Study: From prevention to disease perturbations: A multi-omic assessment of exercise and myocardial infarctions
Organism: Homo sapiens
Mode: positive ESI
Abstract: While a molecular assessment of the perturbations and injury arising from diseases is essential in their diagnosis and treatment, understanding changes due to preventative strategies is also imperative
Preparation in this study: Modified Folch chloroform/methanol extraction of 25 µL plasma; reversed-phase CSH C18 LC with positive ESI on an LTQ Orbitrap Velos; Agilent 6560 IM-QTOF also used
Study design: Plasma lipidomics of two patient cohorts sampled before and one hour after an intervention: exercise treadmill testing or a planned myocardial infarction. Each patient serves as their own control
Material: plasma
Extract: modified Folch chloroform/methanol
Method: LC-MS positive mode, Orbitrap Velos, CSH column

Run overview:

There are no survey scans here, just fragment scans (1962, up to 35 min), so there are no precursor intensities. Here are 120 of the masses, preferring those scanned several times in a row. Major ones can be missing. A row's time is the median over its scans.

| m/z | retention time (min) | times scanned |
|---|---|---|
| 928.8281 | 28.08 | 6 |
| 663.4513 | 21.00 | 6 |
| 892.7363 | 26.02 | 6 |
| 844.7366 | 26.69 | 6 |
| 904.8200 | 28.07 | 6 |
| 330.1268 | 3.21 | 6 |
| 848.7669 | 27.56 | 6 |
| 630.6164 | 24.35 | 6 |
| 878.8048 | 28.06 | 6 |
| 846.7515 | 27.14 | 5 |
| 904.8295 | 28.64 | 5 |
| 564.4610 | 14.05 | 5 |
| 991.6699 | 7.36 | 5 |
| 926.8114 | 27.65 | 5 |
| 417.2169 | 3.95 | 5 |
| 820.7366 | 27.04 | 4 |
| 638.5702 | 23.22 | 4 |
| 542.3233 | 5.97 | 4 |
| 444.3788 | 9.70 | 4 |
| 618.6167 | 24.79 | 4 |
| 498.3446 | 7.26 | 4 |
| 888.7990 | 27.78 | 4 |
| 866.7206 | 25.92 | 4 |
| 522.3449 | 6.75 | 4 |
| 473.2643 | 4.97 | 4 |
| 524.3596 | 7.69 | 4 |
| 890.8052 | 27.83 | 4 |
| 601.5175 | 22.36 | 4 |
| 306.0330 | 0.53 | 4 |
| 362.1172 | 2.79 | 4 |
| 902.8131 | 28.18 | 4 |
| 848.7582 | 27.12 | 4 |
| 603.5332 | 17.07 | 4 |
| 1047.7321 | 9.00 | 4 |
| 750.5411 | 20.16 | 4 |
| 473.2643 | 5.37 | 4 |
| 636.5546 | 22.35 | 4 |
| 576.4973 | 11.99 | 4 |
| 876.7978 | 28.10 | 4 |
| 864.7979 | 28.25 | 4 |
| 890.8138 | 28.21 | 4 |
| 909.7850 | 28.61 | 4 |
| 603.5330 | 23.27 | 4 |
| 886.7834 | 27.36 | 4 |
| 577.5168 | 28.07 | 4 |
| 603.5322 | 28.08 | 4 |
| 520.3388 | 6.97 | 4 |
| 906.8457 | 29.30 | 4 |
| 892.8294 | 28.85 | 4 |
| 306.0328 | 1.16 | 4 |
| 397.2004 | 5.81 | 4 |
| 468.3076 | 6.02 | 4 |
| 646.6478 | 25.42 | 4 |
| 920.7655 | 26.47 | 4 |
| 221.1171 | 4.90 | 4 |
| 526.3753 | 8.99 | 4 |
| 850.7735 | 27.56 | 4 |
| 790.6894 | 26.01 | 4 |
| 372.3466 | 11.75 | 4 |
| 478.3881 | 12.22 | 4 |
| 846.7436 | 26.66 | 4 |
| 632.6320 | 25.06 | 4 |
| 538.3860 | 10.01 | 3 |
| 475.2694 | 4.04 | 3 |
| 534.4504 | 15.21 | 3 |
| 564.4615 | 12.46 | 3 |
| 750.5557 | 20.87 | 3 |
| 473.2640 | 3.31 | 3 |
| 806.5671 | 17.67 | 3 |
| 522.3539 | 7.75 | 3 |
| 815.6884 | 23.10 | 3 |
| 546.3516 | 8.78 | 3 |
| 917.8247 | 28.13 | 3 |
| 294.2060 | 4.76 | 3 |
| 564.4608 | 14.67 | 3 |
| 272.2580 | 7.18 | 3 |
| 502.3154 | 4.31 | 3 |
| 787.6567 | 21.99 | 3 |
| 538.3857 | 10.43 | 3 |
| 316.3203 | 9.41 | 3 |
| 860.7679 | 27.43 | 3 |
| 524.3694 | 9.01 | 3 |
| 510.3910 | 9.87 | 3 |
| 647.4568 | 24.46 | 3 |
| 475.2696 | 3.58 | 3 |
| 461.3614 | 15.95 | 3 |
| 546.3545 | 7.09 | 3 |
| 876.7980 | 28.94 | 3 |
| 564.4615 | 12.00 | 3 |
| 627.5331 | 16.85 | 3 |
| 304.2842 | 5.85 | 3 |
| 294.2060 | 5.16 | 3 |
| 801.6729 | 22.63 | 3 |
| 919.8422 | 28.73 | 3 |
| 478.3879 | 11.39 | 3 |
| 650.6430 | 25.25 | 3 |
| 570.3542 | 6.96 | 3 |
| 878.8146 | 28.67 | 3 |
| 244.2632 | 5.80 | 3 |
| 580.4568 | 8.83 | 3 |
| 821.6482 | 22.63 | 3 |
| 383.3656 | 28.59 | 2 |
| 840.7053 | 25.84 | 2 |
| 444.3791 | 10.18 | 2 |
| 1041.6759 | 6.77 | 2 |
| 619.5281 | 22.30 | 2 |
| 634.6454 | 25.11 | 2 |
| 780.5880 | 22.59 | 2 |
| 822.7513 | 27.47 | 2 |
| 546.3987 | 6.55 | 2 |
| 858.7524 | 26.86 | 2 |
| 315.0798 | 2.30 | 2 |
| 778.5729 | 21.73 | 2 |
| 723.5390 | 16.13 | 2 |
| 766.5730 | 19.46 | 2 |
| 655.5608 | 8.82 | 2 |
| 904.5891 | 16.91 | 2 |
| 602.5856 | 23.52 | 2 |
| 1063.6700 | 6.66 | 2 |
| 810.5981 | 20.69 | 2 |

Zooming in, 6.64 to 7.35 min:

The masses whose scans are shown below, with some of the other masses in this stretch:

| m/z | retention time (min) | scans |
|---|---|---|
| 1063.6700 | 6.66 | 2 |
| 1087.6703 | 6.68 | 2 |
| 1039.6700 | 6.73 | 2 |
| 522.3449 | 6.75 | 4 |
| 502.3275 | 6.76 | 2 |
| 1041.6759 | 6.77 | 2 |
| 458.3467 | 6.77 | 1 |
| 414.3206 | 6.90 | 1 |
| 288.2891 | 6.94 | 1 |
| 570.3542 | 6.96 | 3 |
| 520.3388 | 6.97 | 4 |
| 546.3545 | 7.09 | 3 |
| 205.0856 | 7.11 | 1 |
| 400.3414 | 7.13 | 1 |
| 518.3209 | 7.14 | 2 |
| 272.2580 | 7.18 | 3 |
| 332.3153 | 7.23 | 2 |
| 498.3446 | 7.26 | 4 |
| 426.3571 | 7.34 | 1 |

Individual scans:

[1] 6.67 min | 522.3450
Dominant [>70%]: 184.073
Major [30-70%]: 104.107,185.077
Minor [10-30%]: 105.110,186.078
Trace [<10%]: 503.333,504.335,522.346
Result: Probably LPC 18:2, C26H50NO7P, as [M+H]+. The selected precursor is its M+2 isotope peak. Confidence 0.74.

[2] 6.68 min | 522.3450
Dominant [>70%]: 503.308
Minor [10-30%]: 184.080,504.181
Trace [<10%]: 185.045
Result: The ion is C26H51NO7P+. The selected precursor is its M+2 isotope peak.

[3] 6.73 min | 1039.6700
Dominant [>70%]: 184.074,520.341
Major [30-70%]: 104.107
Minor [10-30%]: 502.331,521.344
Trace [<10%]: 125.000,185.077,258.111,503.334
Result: Best ion formula, uncertain: C52H101N2O14P2+. Confidence 0.84.
Annotated peaks:
m/z 104.107 C5H14NO+
m/z 184.074 C5H15NO4P+

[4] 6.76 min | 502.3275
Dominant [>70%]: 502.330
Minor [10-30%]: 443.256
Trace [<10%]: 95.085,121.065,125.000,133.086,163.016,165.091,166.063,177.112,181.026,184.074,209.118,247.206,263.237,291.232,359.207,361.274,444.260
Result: Best ion formula, uncertain: C26H49NO6P+. Confidence 0.88.
Annotated peaks:
m/z 121.065 C8H9O+
m/z 125.000 C2H6O4P+
m/z 163.016 C5H8O4P+
m/z 165.091 C10H13O2+
m/z 166.063 C5H13NO3P+
m/z 181.026 C5H10O5P+
m/z 184.074 C5H15NO4P+
m/z 247.206 C17H27O+
m/z 291.232 C19H31O2+
m/z 361.274 C23H37O3+
m/z 443.256 C23H40O6P+ loss of C3H9N
m/z 502.330 C26H49NO6P+ precursor

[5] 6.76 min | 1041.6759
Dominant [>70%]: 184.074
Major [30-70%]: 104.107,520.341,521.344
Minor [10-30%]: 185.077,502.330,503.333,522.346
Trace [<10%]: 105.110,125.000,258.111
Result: Best ion formula, uncertain: C52H101N2O14P2+. The selected precursor is its M+2 isotope peak. Confidence 0.81.

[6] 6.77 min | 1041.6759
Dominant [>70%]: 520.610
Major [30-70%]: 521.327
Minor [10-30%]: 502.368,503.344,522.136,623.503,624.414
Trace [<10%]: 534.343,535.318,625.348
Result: Best ion formula, uncertain: C52H101N2O14P2+. The selected precursor is its M+2 isotope peak.

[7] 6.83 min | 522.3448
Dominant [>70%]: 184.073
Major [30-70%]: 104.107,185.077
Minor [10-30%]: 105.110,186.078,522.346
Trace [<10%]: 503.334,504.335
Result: Probably LPC 18:2, C26H50NO7P, as [M+H]+. The selected precursor is its M+2 isotope peak. Confidence 0.76.

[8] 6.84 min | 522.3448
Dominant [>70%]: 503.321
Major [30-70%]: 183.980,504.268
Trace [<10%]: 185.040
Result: The ion is C26H51NO7P+. The selected precursor is its M+2 isotope peak.

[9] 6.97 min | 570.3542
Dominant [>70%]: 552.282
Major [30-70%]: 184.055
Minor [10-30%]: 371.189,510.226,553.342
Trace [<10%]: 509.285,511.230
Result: The ion is C30H53NO7P+. This scan alone may not settle the call. Much of the strong signal is not assigned to this ion.

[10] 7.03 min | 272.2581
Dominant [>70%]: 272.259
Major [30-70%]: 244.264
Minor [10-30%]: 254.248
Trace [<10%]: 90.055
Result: C16H34NO2+; most likely C16H33NO2 as [M+H]+. No structure assigned. Confidence 0.84.
Annotated peaks:
m/z 90.055 C3H8NO2+
m/z 244.264 C15H34NO+ loss of CO
m/z 254.248 C16H32NO+ loss of H2O
m/z 272.259 C16H34NO2+ precursor

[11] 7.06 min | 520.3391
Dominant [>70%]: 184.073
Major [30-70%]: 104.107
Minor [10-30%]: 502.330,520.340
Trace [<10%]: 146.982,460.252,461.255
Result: C26H51NO7P+; most likely C26H50NO7P as [M+H]+. No structure assigned. Confidence 0.96.
Annotated peaks:
m/z 104.107 C5H14NO+
m/z 184.073 C5H15NO4P+
m/z 502.330 C26H49NO6P+ loss of H2O
m/z 520.340 C26H51NO7P+ precursor

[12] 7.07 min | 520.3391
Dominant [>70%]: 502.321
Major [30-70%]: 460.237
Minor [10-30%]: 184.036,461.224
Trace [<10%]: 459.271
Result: Best ion formula, uncertain: C26H51NO7P+.

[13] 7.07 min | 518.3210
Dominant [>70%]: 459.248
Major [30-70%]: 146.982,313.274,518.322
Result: Tentatively the lipid LPC 16:0 (C24H50NO7P, [M+Na]+). Confidence 0.64.
Annotated peaks:
m/z 146.982 C2H5NaO4P+
m/z 313.274 C19H37O3+
m/z 459.248 C21H41NaO7P+ loss of C3H9N
m/z 518.322 C24H50NNaO7P+ precursor

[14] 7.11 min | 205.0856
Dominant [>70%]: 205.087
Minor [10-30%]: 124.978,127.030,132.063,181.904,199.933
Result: Best ion formula, uncertain: C12H13O3+. This scan alone may not settle the call.

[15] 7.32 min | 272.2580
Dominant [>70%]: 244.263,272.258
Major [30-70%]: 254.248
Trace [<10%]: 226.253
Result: C16H34NO2+; most likely C16H33NO2 as [M+H]+. No structure assigned. Confidence 0.84.
Annotated peaks:
m/z 244.263 C15H34NO+ loss of CO
m/z 254.248 C16H32NO+ loss of H2O
m/z 272.258 C16H34NO2+ precursor

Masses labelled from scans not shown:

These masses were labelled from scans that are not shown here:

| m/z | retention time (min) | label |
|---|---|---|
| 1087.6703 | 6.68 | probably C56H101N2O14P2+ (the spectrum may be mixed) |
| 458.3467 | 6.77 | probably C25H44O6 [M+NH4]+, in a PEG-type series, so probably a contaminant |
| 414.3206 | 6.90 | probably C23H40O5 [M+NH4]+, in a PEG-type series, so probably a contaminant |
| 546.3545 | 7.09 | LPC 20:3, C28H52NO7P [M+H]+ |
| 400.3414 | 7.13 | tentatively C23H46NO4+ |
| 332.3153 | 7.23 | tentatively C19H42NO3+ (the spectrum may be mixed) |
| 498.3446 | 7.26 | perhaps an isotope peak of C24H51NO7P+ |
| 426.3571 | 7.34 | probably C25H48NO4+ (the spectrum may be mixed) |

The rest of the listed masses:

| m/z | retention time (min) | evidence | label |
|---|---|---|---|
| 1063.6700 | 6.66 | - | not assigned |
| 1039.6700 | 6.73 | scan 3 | tentatively C52H101N2O14P2+ |
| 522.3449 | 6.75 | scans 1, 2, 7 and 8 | perhaps an isotope peak of C26H51NO7P+ |
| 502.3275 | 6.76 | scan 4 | tentatively C26H49NO6P+ |
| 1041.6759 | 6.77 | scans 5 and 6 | perhaps an isotope peak of C52H101N2O14P2+ |
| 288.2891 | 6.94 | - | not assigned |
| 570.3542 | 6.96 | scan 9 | probably C30H53NO7P+ (the spectrum may be mixed) |
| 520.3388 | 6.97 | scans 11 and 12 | probably C26H50NO7P [M+H]+ |
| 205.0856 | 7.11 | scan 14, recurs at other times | tentatively C12H13O3+ (perhaps background, or a peak's tail) |
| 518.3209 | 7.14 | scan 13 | tentatively LPC 16:0, C24H50NO7P [M+Na]+ |
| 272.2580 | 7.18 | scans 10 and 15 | probably C16H33NO2 [M+H]+ |